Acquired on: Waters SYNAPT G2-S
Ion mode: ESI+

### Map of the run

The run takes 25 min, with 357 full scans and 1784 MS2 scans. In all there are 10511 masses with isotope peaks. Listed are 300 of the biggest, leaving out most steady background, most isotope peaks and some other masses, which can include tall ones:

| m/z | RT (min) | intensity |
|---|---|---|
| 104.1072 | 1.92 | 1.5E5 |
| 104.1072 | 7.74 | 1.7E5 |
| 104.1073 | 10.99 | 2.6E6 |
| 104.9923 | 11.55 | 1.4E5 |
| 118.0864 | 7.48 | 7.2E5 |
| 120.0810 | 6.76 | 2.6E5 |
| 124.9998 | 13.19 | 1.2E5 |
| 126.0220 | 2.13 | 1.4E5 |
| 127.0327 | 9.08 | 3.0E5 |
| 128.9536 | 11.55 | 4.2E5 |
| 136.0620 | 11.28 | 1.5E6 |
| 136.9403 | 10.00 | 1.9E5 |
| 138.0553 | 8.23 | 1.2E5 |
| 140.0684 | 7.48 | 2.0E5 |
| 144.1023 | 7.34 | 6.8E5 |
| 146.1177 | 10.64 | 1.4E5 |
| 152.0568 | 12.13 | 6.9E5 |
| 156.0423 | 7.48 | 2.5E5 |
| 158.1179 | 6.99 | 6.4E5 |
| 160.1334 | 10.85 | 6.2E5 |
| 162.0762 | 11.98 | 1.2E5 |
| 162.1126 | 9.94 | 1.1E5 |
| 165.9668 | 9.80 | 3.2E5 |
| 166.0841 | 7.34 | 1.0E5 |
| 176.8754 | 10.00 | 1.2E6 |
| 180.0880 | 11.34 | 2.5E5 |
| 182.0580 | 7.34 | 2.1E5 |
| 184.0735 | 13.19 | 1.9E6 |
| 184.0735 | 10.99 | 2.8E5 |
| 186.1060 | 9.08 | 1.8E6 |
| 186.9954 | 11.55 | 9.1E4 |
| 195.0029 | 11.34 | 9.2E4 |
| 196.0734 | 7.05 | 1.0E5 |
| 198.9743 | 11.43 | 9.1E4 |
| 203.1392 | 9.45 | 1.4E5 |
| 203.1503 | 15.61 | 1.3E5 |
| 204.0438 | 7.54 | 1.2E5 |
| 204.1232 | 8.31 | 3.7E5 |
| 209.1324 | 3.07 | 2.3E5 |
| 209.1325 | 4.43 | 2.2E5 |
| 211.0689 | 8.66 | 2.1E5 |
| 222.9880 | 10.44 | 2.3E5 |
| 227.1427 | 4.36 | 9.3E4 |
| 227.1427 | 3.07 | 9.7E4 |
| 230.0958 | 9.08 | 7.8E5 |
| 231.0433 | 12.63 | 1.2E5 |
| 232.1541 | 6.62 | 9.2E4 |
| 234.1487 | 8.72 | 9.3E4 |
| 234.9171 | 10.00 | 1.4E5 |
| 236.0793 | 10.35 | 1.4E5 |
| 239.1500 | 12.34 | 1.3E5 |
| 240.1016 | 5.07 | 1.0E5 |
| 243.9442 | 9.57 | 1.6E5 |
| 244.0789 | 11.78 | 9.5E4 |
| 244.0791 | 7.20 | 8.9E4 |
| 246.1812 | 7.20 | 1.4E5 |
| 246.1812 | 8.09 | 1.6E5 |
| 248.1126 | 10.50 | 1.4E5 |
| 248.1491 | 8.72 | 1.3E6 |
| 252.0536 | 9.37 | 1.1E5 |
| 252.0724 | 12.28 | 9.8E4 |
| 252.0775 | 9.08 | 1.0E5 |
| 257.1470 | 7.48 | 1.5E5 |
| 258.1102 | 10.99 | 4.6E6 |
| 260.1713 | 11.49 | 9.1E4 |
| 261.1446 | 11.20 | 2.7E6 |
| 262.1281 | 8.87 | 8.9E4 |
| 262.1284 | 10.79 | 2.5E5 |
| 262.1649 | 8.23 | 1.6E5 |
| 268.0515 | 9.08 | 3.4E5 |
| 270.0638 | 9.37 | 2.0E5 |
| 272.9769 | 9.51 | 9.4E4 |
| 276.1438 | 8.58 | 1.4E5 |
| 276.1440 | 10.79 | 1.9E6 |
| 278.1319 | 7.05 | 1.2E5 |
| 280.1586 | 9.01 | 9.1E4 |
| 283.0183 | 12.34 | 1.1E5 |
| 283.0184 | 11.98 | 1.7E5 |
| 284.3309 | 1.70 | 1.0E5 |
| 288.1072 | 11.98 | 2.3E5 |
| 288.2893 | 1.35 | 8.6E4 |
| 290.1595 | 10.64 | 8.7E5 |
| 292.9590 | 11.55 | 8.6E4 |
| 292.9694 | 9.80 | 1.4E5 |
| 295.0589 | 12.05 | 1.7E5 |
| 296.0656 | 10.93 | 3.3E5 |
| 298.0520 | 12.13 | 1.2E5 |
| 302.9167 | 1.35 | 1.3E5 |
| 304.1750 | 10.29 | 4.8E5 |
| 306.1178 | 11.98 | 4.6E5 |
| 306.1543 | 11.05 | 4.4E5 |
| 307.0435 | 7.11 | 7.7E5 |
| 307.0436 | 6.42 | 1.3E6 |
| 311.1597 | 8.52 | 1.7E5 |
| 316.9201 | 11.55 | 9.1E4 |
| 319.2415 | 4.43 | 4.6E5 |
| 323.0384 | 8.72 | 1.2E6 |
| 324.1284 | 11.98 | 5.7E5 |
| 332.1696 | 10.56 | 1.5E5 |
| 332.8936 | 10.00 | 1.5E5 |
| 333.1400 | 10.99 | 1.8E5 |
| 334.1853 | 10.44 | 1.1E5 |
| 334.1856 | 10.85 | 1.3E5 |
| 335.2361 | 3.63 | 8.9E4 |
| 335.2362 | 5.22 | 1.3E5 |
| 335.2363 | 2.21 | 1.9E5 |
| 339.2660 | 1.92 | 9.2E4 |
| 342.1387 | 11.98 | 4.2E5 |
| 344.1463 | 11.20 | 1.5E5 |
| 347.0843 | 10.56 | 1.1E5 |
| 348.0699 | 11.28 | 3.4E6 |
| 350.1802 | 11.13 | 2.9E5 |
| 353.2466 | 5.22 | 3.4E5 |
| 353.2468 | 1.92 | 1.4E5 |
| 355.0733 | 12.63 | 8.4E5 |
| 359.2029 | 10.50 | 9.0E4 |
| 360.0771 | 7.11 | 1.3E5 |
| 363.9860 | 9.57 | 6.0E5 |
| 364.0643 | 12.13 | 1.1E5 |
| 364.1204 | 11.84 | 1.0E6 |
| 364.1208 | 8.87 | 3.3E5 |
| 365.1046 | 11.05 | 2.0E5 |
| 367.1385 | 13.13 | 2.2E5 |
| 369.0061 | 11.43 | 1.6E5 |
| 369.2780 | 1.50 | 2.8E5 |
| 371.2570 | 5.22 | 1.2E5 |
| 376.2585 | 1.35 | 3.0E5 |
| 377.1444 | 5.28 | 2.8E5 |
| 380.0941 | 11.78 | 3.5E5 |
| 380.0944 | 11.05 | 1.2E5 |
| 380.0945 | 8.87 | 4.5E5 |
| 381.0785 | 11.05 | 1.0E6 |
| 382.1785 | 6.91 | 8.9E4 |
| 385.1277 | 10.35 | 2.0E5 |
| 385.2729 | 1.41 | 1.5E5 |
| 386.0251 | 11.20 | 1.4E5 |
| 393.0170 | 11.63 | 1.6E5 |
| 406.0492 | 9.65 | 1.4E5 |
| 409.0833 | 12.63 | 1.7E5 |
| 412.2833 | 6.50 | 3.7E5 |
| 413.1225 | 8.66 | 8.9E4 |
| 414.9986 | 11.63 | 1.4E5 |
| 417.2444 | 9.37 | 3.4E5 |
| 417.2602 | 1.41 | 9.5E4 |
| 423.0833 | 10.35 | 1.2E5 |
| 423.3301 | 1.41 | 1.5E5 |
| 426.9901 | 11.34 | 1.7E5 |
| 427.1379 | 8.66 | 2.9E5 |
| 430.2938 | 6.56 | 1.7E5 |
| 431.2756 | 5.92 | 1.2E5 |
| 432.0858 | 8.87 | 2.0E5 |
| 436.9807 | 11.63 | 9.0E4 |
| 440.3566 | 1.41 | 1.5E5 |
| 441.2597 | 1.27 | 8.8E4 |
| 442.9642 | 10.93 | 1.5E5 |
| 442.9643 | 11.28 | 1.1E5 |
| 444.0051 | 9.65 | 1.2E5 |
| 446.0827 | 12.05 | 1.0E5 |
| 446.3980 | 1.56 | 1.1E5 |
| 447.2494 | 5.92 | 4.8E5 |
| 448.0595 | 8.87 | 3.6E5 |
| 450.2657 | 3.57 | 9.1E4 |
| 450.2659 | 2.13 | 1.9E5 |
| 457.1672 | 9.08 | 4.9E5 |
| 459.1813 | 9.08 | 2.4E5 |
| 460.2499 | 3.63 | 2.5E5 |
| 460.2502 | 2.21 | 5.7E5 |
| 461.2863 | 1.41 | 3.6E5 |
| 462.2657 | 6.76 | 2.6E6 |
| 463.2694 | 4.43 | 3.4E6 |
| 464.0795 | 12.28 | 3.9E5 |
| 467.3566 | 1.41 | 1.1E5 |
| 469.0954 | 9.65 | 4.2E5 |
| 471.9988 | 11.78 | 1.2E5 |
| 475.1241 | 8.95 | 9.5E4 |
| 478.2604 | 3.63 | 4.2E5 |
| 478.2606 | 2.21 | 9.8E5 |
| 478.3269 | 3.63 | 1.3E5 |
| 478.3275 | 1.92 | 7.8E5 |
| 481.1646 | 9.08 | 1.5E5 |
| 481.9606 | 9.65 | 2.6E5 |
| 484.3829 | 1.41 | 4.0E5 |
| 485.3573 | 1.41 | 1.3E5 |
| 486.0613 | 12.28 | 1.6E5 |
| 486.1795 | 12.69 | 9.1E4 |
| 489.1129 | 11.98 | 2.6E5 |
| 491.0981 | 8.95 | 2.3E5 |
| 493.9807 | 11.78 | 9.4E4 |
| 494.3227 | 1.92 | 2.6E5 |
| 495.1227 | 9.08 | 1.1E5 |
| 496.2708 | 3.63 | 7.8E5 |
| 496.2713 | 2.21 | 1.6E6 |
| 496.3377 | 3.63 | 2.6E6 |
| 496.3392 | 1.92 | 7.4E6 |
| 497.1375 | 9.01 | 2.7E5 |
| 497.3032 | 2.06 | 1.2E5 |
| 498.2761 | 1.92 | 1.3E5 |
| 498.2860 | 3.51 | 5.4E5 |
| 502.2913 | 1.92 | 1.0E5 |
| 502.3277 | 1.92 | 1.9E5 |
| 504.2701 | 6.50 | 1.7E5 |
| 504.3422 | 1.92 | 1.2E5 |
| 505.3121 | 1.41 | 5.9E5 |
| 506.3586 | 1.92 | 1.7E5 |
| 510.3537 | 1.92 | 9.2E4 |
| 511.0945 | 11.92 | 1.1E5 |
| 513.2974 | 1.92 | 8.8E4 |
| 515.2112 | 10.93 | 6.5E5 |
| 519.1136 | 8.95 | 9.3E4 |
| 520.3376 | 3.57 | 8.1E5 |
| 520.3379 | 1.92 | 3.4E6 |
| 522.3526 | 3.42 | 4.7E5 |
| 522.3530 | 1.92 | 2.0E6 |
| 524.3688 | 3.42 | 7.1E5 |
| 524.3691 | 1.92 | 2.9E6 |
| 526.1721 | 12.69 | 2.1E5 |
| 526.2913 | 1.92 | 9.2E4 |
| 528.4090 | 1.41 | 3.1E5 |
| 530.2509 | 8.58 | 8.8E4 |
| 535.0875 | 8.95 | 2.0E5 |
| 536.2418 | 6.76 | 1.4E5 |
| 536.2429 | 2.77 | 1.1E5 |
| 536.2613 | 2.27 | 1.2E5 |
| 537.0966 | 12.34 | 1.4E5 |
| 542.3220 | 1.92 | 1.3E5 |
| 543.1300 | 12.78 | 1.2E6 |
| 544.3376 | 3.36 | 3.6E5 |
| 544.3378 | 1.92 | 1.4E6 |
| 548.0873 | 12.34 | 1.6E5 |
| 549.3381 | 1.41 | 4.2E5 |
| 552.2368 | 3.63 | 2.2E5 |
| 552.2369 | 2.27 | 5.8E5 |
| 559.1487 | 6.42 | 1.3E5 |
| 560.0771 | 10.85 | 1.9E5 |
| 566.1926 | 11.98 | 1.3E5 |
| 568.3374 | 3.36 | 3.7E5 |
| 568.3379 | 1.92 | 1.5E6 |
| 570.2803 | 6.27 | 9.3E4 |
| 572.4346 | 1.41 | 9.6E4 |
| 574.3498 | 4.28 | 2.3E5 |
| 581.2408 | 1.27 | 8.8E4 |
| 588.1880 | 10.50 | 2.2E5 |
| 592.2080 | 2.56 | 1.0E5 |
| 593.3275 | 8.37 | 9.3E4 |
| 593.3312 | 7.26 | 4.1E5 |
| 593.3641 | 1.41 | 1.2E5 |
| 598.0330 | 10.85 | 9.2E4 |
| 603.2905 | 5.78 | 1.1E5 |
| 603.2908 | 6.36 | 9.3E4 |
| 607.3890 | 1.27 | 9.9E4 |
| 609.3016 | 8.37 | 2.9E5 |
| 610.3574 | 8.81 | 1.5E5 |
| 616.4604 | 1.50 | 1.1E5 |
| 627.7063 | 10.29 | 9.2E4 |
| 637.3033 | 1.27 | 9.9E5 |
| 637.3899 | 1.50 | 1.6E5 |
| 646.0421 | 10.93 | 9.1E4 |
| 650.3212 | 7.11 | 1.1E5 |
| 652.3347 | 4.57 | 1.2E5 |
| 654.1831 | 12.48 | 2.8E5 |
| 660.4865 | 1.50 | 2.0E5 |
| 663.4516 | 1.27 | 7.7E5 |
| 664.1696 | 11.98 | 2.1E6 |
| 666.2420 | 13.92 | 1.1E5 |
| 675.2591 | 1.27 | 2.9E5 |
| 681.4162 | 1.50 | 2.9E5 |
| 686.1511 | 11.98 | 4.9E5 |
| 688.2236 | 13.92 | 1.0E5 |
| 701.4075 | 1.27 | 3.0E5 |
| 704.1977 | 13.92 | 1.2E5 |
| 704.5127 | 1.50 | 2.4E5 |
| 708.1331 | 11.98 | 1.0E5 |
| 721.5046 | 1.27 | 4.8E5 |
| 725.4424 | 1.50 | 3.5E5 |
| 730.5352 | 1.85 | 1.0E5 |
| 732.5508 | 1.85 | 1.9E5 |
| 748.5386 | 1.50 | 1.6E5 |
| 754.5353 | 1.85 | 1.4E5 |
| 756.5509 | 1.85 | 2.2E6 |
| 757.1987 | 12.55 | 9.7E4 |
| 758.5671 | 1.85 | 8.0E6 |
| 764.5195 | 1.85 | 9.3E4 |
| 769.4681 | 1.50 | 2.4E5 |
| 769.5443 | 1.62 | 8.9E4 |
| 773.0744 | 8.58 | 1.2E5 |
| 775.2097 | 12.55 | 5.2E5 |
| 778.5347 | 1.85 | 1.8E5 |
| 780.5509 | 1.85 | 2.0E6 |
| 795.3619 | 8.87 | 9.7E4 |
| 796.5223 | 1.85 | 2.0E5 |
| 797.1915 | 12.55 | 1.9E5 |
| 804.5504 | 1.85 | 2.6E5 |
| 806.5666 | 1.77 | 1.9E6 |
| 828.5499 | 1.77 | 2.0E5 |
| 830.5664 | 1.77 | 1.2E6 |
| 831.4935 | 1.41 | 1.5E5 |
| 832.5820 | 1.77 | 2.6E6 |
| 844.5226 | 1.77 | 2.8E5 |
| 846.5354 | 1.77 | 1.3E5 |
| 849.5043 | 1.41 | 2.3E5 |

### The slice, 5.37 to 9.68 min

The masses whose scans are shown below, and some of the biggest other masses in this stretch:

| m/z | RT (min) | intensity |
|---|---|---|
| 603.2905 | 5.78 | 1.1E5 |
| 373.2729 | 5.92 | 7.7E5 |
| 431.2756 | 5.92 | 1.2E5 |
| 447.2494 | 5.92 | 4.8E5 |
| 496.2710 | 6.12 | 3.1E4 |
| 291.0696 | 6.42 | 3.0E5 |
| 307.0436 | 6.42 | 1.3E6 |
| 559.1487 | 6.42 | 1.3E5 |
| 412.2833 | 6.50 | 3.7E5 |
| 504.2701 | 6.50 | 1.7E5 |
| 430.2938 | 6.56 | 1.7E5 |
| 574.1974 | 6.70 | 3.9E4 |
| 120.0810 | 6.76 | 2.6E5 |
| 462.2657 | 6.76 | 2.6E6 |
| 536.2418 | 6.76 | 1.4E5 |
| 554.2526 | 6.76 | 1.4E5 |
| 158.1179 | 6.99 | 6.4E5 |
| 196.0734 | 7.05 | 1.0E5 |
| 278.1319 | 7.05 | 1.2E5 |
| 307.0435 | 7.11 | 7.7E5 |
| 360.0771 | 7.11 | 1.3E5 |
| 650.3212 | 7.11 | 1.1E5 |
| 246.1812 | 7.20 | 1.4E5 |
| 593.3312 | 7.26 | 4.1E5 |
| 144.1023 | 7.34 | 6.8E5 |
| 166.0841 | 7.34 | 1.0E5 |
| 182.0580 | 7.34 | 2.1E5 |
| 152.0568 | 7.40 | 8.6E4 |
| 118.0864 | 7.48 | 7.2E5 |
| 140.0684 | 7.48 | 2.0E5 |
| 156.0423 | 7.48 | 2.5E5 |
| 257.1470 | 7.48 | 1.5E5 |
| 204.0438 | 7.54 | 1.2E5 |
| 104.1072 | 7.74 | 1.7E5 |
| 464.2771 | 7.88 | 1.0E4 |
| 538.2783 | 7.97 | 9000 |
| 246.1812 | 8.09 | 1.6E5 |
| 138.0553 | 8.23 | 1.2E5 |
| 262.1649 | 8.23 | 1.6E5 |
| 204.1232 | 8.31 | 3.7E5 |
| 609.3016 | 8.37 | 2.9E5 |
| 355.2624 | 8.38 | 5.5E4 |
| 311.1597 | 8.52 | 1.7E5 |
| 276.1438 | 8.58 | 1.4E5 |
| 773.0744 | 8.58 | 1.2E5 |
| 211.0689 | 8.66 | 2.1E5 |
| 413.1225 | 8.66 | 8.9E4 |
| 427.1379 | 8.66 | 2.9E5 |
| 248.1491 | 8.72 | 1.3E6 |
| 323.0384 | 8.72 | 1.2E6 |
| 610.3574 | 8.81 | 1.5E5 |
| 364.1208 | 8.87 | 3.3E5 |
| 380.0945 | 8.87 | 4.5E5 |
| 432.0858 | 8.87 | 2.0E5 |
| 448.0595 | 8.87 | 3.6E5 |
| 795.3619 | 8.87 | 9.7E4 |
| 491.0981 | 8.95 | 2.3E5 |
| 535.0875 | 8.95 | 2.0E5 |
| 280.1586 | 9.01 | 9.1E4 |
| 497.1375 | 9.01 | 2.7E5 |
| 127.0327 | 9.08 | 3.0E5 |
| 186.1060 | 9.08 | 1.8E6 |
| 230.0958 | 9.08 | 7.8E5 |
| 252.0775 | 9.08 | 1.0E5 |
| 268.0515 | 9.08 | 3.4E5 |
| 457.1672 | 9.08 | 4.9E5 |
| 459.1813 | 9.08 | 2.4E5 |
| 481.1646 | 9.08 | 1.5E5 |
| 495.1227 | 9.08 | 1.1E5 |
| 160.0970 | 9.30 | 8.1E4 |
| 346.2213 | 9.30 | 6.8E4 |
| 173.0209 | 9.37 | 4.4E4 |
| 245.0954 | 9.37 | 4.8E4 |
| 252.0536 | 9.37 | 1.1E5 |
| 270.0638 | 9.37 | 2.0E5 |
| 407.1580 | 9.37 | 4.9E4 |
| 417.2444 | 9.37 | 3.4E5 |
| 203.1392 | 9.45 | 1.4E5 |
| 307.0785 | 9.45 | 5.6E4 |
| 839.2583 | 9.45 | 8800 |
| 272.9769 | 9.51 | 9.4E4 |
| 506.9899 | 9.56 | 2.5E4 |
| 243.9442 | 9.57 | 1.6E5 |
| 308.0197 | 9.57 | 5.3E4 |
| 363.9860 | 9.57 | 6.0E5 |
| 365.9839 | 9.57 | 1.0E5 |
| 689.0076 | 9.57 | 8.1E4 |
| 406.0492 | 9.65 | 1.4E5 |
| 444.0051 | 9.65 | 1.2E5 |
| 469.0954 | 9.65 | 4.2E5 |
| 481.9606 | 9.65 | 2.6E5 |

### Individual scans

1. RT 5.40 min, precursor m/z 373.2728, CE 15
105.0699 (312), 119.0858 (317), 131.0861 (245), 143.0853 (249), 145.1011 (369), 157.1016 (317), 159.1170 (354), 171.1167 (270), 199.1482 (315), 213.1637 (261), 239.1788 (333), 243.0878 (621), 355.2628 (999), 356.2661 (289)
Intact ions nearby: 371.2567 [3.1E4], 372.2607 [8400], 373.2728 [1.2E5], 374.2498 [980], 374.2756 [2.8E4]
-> cholic acid, CC(CCC(=O)O)C1CCC2C3C(O)CC4CC(O)CCC4(C)C3CC(O)C12C or a close isomer (C24H40O5, [M+H-2H2O]+). Estimated probability 0.96.
Possible structures for C24H40O5 [M+H-2H2O]+ (probability): cholic acid, CC(CCC(=O)O)C1CCC2C3C(O)CC4CC(O)CCC4(C)C3CC(O)C12C, p=0.48 | CC(CCC(=O)O)C1CC2C3C(O)CC4CC(O)CCC4(C)C3CC(O)C2(C)C1, p=0.05 | avicholic acid, CC(CCC(=O)O)C1C(O)CC2C3C(O)CC4CC(O)CCC4(C)C3CCC21C, p=0.03 | CC(C(=O)O)C(C)C1CCC2C3C(O)CC4CC(O)CCC4(C)C3CC(O)C12C, p=0.03 | other, p=0.41
Assigned peaks: m/z 355.2628 C24H35O2+ (loss of H2O) | m/z 239.1788 C18H23+ | m/z 213.1637 C16H21+ | m/z 199.1482 C15H19+ | m/z 171.1167 C13H15+ | m/z 159.1170 C12H15+ | m/z 157.1016 C12H13+ | m/z 145.1011 C11H13+ | m/z 143.0853 C11H11+ | m/z 131.0861 C10H11+ | m/z 119.0858 C9H11+ | m/z 105.0699 C8H9+

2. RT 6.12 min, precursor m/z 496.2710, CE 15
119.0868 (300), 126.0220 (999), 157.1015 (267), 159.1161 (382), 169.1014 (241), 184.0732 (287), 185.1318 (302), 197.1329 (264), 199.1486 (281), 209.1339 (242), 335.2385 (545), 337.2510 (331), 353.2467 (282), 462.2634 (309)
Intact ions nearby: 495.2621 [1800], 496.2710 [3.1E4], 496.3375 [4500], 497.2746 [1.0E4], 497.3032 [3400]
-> Composition C26H42NO6S+; not identified further. Estimated probability 0.97.
Possible structures (probability): CC(C=CC(=O)NCCS(=O)(=O)O)C1CCC2C3C(O)C(O)C4CC(O)CCC4(C)C3CCC12C as [M+H-H2O]+, p=0.06 | CC(CCC(=O)NCCS(=O)(=O)O)C1CCC2C3CCC4CC(=O)CCC4(C)C3=CC(O)C12C as [M+H]+ (in silico), p=0.04 | other, p=0.90
Assigned peaks: m/z 353.2467 C24H33O2+ | m/z 337.2510 C24H33O+ | m/z 335.2385 C24H31O+ | m/z 199.1486 C15H19+ | m/z 197.1329 C15H17+ | m/z 185.1318 C14H17+ | m/z 169.1014 C13H13+ | m/z 159.1161 C12H15+ | m/z 157.1015 C12H13+ | m/z 126.0220 C2H8NO3S+

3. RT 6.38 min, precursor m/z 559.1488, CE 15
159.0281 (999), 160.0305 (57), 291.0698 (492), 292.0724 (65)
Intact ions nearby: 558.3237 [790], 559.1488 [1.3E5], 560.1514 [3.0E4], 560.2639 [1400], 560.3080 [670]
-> Composition C20H24N8NaO10+; not identified further. Estimated probability 0.99.

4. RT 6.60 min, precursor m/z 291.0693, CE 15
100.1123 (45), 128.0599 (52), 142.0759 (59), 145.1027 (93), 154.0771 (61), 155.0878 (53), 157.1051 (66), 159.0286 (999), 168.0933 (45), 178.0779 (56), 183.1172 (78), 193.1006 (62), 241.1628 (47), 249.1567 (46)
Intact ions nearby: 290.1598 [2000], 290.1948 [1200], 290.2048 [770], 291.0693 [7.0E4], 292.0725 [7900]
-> [M+Na]+ of C10H12N4O5, probably Inosine, O=c1nc[nH]c2c1ncn2C1OC(CO)C(O)C1O. This scan alone may not settle the call. Estimated probability 0.87.
Possible structures for C10H12N4O5 [M+Na]+ (probability): Inosine, O=c1nc[nH]c2c1ncn2C1OC(CO)C(O)C1O, p=0.87 | other, p=0.13

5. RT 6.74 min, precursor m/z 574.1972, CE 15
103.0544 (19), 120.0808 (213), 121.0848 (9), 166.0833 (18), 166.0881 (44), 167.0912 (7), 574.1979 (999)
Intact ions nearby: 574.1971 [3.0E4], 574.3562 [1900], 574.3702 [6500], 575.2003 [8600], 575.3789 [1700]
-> Fragments with one fitting formula: 120.0808 C8H10N+, 103.0544 C8H7+. Possible markers: 120.0808 (phenylalanine immonium).

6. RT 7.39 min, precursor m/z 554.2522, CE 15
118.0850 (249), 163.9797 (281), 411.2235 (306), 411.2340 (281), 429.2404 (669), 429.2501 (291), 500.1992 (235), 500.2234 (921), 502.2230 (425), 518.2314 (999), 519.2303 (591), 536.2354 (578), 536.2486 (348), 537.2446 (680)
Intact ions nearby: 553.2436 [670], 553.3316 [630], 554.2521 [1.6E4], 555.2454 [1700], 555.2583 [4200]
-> Mass differences fit 2 H2O to 518.2314, 3 H2O to 500.2234.

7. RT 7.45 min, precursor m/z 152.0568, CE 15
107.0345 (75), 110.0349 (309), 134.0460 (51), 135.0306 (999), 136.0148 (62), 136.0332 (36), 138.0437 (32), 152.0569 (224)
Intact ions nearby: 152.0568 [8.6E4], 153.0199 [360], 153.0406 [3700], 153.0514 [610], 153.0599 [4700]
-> Composition C5H6N5O+; not identified further. Estimated probability 1.00.
Assigned peaks: m/z 152.0569 precursor | m/z 135.0306 C5H3N4O+ (loss of NH3) | m/z 134.0460 C5H4N5+ (loss of H2O) | m/z 110.0349 C4H4N3O+ (loss of CH2N2) | m/z 107.0345 C4H3N4+ (loss of CH3NO)

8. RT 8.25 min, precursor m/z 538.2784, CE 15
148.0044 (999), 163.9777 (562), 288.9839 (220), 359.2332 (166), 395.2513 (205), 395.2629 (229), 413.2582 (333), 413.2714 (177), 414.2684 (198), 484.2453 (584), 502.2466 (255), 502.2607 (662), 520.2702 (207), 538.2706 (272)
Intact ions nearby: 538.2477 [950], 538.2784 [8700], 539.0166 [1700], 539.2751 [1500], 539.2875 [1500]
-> Taurocholic acid, CC(CCC(=O)NCCS(=O)(=O)O)C1CCC2C3C(O)CC4CC(O)CCC4(C)C3CC(O)C12C or a close isomer (C26H45NO7S, [M+Na]+). Estimated probability 0.93.
Possible structures for C26H45NO7S [M+Na]+ (probability): Taurocholic acid, CC(CCC(=O)NCCS(=O)(=O)O)C1CCC2C3C(O)CC4CC(O)CCC4(C)C3CC(O)C12C, p=0.48 | CC(CCC(=O)NCCS(=O)(=O)O)C1CCC2C3CC(O)C4CC(O)CCC4(C)C3CC(O)C12C, p=0.05 | other, p=0.47
Assigned peaks: m/z 520.2702 C26H43NNaO6S+ (loss of H2O) | m/z 414.2684 C22H40NO4S+ | m/z 413.2582 C19H41O7S+ | m/z 395.2629 C23H39O3S+ | m/z 395.2513 C22H37NO3S+• | m/z 163.9777 C5H3NNaO2S+ | m/z 148.0044 C2H7NNaO3S+

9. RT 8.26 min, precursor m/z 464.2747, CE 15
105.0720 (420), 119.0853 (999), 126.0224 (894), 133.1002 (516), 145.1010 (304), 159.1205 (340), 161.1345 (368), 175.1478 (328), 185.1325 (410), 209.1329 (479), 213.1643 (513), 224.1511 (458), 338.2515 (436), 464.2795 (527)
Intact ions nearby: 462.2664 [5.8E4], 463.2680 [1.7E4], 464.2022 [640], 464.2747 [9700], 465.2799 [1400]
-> Fragments with one fitting formula: 145.1010 C11H13+, 119.0853 C9H11+.

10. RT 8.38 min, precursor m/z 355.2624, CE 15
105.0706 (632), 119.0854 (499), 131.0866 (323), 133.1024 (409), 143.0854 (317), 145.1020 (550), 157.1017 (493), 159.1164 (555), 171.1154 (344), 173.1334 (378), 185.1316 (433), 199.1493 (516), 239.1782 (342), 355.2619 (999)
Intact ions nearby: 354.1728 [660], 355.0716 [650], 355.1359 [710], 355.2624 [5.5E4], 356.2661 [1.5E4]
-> Composition C24H35O2+; not identified further. Estimated probability 1.00.
Assigned peaks: m/z 355.2619 precursor | m/z 199.1493 C15H19+ | m/z 185.1316 C14H17+ | m/z 173.1334 C13H17+ | m/z 159.1164 C12H15+ | m/z 157.1017 C12H13+ | m/z 145.1020 C11H13+ | m/z 143.0854 C11H11+ | m/z 131.0866 C10H11+ | m/z 119.0854 C9H11+ | m/z 105.0706 C8H9+

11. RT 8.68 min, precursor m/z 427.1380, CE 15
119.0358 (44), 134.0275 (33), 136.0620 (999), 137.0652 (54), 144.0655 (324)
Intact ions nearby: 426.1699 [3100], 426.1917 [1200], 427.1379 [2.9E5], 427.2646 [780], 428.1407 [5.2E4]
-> Likely formula C16H22N6O6S ([M+H]+, ion C16H23N6O6S+). Estimated probability 0.98.
Possible structures for C16H22N6O6S [M+H]+ (probability): CC(=O)NC(CCSCC1OC(n2cnc3c(N)ncnc32)C(O)C1O)C(=O)O (in silico), p=0.21 | other, p=0.79
Assigned peaks: m/z 144.0655 C6H10NO3+ | m/z 136.0620 C5H6N5+ | m/z 119.0358 C5H3N4+

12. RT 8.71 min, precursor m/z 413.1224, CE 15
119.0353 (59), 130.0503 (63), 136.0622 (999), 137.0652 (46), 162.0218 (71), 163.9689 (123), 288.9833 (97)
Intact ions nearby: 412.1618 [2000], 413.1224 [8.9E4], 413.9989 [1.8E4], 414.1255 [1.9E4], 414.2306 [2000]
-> Likely formula C15H20N6O6S ([M+H]+, ion C15H21N6O6S+). Estimated probability 0.96. Class: 5'-deoxyribonucleosides.
Possible structures for C15H20N6O6S [M+H]+ (probability): CC(=O)NC(CSCC1OC(n2cnc3c(N)ncnc32)C(O)C1O)C(=O)O (in silico), p=0.22 | other, p=0.78
Assigned peaks: m/z 162.0218 C5H8NO3S+ | m/z 136.0622 C5H6N5+ | m/z 130.0503 C5H8NO3+ | m/z 119.0353 C5H3N4+

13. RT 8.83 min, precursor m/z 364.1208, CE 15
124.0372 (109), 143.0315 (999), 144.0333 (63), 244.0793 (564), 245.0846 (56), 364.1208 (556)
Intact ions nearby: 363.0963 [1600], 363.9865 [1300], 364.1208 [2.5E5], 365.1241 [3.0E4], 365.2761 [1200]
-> Likely formula C12H23NO10 ([M+Na]+, ion C12H23NNaO10+). Estimated probability 0.99.
Assigned peaks: m/z 364.1208 precursor | m/z 244.0793 C8H15NNaO6+ | m/z 143.0315 C4H8NaO4+ | m/z 124.0372 C4H7NNaO2+

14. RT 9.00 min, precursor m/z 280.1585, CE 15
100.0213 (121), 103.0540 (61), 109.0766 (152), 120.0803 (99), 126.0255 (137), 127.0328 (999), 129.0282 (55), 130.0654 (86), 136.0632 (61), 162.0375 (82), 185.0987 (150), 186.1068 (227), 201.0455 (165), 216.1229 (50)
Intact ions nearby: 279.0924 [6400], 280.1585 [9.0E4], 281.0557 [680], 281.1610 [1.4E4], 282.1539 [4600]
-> Ranked ion formulas (unconfirmed): C13H22N5S+, score 0.38. Fragments with one fitting formula: 130.0654 C9H8N+, 120.0803 C8H10N+, 109.0766 C6H9N2+, 103.0540 C8H7+.

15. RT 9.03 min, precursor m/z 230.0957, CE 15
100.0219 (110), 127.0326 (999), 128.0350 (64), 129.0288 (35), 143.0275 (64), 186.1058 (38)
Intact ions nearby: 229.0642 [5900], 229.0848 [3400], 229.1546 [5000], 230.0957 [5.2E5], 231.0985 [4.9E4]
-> Composition C9H16N3O2S+; not identified further. Estimated probability 0.92. Class: Carboxylic acids and derivatives.
Assigned peaks: m/z 143.0275 C5H7N2OS+ (loss of C4H9NO) | m/z 127.0326 C5H7N2S+ | m/z 100.0219 C4H6NS+

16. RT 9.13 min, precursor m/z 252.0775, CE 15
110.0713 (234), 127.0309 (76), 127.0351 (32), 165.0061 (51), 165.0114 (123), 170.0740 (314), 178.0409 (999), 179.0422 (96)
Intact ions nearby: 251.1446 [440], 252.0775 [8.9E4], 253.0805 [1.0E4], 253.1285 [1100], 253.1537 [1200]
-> Comes out with scan 15, and together they fit one molecule, C9H15N3O2S, as [M+H]+ there and [M+Na]+ here. Tentatively Ergothioneine, C[N+](C)(C)C(Cc1cnc([S-])[nH]1)C(=O)O (C9H15N3O2S, [M+Na]+). Another ion of the same compound would help confirm this. Estimated probability 0.69.
Assigned peaks: m/z 178.0409 C6H9N3NaS+ (loss of C3H6O2) | m/z 165.0114 C7H5N2OS+ | m/z 127.0309 C3H8N2NaS+ | m/z 110.0713 C5H8N3+

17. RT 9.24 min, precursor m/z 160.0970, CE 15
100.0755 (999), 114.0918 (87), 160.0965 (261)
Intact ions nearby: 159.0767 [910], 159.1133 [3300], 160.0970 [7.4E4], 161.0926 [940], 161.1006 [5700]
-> Likely formula C7H13NO3 ([M+H]+, ion C7H14NO3+). Estimated probability 0.97.
Assigned peaks: m/z 160.0965 precursor | m/z 114.0918 C6H12NO+ (loss of CH2O2) | m/z 100.0755 C5H10NO+ (loss of C2H4O2)

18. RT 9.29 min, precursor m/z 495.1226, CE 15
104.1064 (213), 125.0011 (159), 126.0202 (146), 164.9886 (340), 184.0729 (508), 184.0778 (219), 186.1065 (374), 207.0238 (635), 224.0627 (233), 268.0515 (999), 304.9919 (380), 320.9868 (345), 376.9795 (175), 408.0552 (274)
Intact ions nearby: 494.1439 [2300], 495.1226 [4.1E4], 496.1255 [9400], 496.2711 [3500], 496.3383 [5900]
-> Fragments with one fitting formula: 104.1064 C5H14NO+. Possible markers: 104.1064 (choline).

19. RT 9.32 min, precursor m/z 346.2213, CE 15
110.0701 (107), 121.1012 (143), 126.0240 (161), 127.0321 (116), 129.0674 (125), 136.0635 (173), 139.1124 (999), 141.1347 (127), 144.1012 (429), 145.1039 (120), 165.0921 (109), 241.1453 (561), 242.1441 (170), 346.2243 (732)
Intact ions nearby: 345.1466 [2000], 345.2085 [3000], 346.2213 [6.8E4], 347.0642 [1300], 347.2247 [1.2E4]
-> Ranked ion formulas (unconfirmed): C17H32NO6+, score 0.44. Fragments with one fitting formula: 139.1124 C9H15O+, 121.1012 C9H13+.

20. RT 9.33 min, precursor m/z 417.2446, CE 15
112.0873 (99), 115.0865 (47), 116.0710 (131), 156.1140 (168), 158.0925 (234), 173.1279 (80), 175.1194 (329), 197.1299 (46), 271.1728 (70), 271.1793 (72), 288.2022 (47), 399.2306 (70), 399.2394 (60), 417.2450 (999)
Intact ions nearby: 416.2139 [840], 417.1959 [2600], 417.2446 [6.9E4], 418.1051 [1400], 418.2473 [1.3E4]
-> Likely formula C17H32N6O6 ([M+H]+, ion C17H33N6O6+). Estimated probability 0.96.
Assigned peaks: m/z 417.2450 precursor | m/z 288.2022 C12H26N5O3+ | m/z 271.1728 C7H23N6O5+ | m/z 175.1194 C6H15N4O2+ | m/z 173.1279 C8H17N2O2+ | m/z 158.0925 C6H12N3O2+ | m/z 156.1140 C7H14N3O+ | m/z 116.0710 C5H10NO2+ | m/z 115.0865 C5H11N2O+ | m/z 112.0873 C5H10N3+

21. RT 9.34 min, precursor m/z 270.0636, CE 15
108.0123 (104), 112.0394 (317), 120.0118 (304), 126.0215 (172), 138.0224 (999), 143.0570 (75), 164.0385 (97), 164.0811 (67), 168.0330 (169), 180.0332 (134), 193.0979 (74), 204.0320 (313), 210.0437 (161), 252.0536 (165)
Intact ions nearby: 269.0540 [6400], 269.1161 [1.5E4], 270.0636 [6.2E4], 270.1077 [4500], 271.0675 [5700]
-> Composition C8H16NO7S+; not identified further. Estimated probability 0.97.
Possible structures for C8H17NO8S [M+H-H2O]+ (probability): O=C(CNCCS(=O)(=O)O)C(O)C(O)C(O)CO, p=0.36 | other, p=0.64
Assigned peaks: m/z 252.0536 C8H14NO6S+ (loss of H2O) | m/z 210.0437 C6H12NO5S+ (loss of C2H4O2) | m/z 204.0320 C7H10NO4S+ | m/z 180.0332 C5H10NO4S+ (loss of C3H6O3) | m/z 168.0330 C4H10NO4S+ | m/z 164.0385 C5H10NO3S+ | m/z 138.0224 C3H8NO3S+ | m/z 126.0215 C2H8NO3S+ | m/z 120.0118 C3H6NO2S+ | m/z 112.0394 C5H6NO2+ | m/z 108.0123 C2H6NO2S+

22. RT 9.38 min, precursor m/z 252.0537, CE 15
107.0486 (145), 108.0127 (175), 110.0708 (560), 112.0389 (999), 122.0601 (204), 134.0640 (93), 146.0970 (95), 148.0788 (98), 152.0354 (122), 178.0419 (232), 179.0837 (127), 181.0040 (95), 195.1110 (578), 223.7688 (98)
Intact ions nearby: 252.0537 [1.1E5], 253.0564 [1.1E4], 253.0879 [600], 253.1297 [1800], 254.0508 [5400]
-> Elutes with scan 21, which has this ion among its fragments, so it may be a piece broken off in the ion source. From this scan alone: Ion formula probably C8H14NO6S+. Another ion of the same compound would help confirm this.

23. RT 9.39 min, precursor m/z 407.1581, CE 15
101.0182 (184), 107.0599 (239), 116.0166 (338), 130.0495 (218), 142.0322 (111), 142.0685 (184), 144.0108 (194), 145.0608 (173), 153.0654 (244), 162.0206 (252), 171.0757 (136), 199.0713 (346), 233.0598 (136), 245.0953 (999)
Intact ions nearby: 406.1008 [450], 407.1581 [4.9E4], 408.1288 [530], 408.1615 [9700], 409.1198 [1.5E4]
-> Ion formula probably C15H27N4O7S+. Estimated probability 0.53.
Assigned peaks: m/z 245.0953 C10H17N2O3S+ | m/z 233.0598 C8H13N2O4S+ | m/z 199.0713 C8H11N2O4+ | m/z 171.0757 C7H11N2O3+ | m/z 153.0654 C7H9N2O2+ | m/z 145.0608 C5H9N2O3+ | m/z 144.0108 C5H6NO2S+ | m/z 142.0685 C7H12NS+ | m/z 142.0322 C6H8NOS+ | m/z 130.0495 C5H8NO3+ | m/z 116.0166 C4H6NOS+ | m/z 107.0599 C6H7N2+

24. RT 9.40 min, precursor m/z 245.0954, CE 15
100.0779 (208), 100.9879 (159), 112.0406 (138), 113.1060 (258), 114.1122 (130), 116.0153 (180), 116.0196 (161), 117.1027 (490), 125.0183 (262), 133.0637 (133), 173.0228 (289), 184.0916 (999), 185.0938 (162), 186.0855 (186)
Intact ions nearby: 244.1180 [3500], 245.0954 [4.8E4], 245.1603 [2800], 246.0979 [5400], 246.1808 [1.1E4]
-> Appears at about the same time as scan 23, which has this ion among its fragments, so it may be a piece broken off in the ion source. Without that clue: Fragments with one fitting formula: 117.1027 C5H13N2O+.

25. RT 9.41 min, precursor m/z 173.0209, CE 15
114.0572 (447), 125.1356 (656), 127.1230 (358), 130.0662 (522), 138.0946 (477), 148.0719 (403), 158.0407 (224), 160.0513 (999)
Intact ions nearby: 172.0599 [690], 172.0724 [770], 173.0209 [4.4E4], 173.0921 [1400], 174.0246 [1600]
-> No confident match or formula.

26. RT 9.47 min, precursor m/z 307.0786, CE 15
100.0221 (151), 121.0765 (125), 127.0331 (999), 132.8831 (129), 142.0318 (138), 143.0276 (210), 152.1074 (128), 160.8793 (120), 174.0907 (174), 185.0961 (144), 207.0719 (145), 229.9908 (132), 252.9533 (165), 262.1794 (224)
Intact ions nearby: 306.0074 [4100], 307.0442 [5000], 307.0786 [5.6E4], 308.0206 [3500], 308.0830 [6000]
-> Fragments with one fitting formula: 121.0765 C7H9N2+.

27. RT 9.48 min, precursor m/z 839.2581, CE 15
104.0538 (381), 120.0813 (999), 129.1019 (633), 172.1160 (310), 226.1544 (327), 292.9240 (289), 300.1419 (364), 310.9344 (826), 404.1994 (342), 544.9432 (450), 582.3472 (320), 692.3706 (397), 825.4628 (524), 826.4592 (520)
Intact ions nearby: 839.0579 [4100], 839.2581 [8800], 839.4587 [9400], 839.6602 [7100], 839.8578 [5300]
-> Fragments with one fitting formula: 120.0813 C8H10N+. Possible markers: 120.0813 (phenylalanine immonium). The spectrum may be mixed.

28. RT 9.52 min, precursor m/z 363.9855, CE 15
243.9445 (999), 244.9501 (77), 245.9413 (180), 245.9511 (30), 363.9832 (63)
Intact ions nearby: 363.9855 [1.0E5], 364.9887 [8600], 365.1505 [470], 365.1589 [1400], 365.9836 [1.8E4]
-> Likely inorganic or metal-containing ion. Estimated probability 0.80.

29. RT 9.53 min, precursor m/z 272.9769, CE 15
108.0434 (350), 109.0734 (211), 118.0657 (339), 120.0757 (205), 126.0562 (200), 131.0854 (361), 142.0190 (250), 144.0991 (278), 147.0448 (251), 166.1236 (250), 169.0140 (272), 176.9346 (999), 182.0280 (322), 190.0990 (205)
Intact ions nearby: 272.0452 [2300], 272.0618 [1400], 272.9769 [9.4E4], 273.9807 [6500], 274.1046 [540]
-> No annotation.

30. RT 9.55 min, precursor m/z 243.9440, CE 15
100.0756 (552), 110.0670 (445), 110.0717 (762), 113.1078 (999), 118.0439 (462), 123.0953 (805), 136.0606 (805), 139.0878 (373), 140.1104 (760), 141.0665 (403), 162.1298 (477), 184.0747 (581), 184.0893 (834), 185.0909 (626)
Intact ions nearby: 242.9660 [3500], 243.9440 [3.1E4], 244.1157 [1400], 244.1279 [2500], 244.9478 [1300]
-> No confident match or formula.

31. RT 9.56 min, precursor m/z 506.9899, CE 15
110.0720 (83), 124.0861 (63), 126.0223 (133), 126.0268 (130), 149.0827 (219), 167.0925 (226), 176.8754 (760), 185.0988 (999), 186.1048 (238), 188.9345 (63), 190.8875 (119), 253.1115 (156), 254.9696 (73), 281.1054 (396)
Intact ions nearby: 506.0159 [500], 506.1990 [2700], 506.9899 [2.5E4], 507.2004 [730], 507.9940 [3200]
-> Likely inorganic or metal-containing ion. This scan alone may not settle the call. Estimated probability 0.78.

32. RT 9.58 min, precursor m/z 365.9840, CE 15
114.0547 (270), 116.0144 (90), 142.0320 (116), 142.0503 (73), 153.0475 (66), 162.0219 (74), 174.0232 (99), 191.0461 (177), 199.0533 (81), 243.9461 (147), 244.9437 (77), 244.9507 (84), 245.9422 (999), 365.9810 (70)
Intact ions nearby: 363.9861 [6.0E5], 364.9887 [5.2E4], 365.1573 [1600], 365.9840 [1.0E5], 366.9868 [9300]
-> Likely inorganic or metal-containing ion. This scan alone may not settle the call. Estimated probability 0.78.

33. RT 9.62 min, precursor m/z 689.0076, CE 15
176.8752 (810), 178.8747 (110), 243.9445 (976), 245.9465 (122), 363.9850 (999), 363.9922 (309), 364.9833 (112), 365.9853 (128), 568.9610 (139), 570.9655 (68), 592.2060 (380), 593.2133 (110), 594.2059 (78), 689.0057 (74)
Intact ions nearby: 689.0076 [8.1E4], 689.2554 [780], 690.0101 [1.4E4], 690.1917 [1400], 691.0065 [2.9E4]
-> Likely inorganic or metal-containing ion. Estimated probability 0.80.

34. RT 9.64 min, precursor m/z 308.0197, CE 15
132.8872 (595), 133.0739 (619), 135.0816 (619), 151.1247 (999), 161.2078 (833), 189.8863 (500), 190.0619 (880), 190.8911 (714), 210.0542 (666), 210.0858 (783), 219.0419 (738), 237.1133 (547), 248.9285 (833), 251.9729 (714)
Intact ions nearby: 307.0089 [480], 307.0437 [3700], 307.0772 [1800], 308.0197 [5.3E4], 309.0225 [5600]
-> Ion formula probably C8H15KNO7S+. Another ion of the same compound would help confirm this. Some main peaks are unassigned, so the spectrum may be mixed.

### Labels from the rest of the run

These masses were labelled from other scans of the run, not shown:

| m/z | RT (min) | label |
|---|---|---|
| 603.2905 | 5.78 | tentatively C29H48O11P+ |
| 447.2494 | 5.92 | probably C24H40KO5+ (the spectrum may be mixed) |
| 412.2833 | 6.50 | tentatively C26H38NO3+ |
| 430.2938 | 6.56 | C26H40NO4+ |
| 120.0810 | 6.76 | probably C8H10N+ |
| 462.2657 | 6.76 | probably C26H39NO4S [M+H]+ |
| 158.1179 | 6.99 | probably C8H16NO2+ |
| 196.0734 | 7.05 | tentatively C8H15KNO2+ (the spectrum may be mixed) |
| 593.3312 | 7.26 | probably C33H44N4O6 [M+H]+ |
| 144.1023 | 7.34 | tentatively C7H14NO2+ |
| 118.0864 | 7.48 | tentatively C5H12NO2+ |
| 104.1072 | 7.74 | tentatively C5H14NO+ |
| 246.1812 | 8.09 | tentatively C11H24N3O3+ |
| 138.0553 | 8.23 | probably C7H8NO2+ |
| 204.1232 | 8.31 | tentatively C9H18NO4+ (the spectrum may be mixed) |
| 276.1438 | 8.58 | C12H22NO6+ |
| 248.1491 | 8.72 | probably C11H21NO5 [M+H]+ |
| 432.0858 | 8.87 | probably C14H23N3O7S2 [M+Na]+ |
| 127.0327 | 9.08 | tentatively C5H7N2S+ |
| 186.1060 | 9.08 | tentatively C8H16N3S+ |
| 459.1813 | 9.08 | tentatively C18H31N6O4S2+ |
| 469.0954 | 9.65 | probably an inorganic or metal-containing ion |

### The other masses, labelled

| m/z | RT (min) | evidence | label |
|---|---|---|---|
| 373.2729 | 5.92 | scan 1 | cholic acid or an isomer, C24H40O5 [M+H-2H2O]+ |
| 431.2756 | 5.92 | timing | probably [M+Na]+ of the molecule that gives 373.2729 (cholic acid or an isomer) |
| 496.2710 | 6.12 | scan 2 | C26H42NO6S+ |
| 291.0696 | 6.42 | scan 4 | likely Inosine, C10H12N4O5 [M+Na]+ |
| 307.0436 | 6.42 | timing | probably [M+K]+ of the molecule that gives 291.0696 (likely Inosine) |
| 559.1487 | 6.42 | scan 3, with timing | probably [2M+Na]+ of the molecule that gives 291.0696 (likely Inosine) |
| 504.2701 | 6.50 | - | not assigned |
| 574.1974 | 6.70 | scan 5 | not assigned |
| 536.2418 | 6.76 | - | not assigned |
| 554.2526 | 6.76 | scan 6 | not assigned |
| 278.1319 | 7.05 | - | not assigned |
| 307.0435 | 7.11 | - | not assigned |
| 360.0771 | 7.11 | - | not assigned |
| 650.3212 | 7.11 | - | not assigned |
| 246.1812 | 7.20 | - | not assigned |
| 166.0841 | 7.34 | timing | probably [M+Na]+ of the molecule that gives 144.1023 (tentatively C7H13NO2) |
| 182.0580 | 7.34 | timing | probably [M+K]+ of the molecule that gives 144.1023 (tentatively C7H13NO2) |
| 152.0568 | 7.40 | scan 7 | C5H6N5O+ |
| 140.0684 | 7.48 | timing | probably [M+Na]+ of the molecule that gives 118.0864 (tentatively C5H11NO2) |
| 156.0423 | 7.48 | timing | probably [M+K]+ of the molecule that gives 118.0864 (tentatively C5H11NO2) |
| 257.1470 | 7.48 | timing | probably [2M+Na]+ of the molecule that gives 118.0864 (tentatively C5H11NO2) |
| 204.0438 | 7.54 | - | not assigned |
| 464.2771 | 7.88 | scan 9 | not assigned |
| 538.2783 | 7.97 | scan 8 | Taurocholic acid or an isomer, C26H45NO7S [M+Na]+ |
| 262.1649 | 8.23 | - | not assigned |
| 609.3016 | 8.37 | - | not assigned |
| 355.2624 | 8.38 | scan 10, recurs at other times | C24H35O2+ (perhaps background, or a peak's tail) |
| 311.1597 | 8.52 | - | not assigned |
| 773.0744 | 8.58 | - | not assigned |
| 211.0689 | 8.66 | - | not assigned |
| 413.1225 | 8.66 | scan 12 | probably C15H20N6O6S [M+H]+ |
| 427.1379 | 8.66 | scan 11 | probably C16H22N6O6S [M+H]+ |
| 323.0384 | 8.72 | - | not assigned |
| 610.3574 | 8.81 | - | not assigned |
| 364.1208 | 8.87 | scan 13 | probably C12H23NO10 [M+Na]+ |
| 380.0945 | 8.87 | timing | probably [M+K]+ of the molecule that gives 364.1208 (C12H23NO10) |
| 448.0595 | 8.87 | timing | probably [M+K]+ of the molecule that gives 432.0858 (C14H23N3O7S2) |
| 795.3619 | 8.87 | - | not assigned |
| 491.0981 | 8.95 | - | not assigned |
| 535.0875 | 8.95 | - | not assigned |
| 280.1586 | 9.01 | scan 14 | not assigned |
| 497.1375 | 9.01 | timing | probably [M+K]+ of the molecule that gives 459.1813 (tentatively C18H30N6O4S2) |
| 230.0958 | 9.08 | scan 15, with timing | probably [M+H]+ of the molecule that gives 252.0775 (tentatively Ergothioneine) |
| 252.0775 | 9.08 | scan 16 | tentatively Ergothioneine, C9H15N3O2S [M+Na]+ |
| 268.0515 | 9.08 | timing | probably [M+K]+ of the molecule that gives 252.0775 (tentatively Ergothioneine) |
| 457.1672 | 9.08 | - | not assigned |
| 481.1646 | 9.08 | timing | probably [2M+Na]+ of the molecule that gives 252.0775 (tentatively Ergothioneine) |
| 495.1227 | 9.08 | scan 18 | not assigned |
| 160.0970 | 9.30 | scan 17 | probably C7H13NO3 [M+H]+ |
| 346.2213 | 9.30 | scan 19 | not assigned |
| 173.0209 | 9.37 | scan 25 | not assigned |
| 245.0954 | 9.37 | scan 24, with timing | probably an in-source fragment of the molecule that gives 407.1580 (tentatively C15H27N4O7S+) |
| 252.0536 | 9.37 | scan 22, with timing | C8H14NO6S+, probably an in-source fragment of the molecule that gives 270.0638 (C8H16NO7S+) |
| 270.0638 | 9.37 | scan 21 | C8H16NO7S+ |
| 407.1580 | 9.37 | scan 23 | tentatively C15H27N4O7S+ |
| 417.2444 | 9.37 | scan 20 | probably C17H32N6O6 [M+H]+ |
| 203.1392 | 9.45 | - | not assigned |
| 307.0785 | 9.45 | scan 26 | not assigned |
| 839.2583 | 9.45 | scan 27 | not assigned |
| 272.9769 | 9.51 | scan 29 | not assigned |
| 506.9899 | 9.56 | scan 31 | probably an inorganic or metal-containing ion |
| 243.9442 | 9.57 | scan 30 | not assigned |
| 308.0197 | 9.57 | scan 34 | tentatively C8H15KNO7S+ (the spectrum may be mixed) |
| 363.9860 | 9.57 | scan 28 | probably an inorganic or metal-containing ion |
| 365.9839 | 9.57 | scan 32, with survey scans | probably an isotope peak of 363.9860 |
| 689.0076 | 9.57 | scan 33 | probably an inorganic or metal-containing ion |
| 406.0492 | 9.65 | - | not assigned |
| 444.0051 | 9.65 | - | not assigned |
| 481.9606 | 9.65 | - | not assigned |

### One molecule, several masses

- At 5.92 min, 2 masses probably come from one molecule, cholic acid or an isomer (C24H40O5): 373.2729 [M+H-2H2O]+ and 431.2756 [M+Na]+.
- At 6.42 min, 3 masses probably come from one molecule, likely Inosine (C10H12N4O5): 291.0696 [M+Na]+, 307.0436 [M+K]+ and 559.1487 [2M+Na]+.
- At 7.34 min, 3 masses probably come from one molecule, C7H13NO2: 144.1023 [M+H]+, 166.0841 [M+Na]+ and 182.0580 [M+K]+.
- At 7.48 min, 4 masses probably come from one molecule, C5H11NO2: 118.0864 [M+H]+, 140.0684 [M+Na]+, 156.0423 [M+K]+ and 257.1470 [2M+Na]+.
- At 8.87 min, 2 masses probably come from one molecule, C12H23NO10: 364.1208 [M+Na]+ and 380.0945 [M+K]+.
- At 8.87 min, 2 masses probably come from one molecule, C14H23N3O7S2: 432.0858 [M+Na]+ and 448.0595 [M+K]+.
- At 9.08 min, 4 masses probably come from one molecule, tentatively Ergothioneine (C9H15N3O2S): 252.0775 [M+Na]+, 230.0958 [M+H]+, 268.0515 [M+K]+ and 481.1646 [2M+Na]+.
- At 9.08 min, 2 masses probably come from one molecule, C18H30N6O4S2: 459.1813 [M+H]+ and 497.1375 [M+K]+.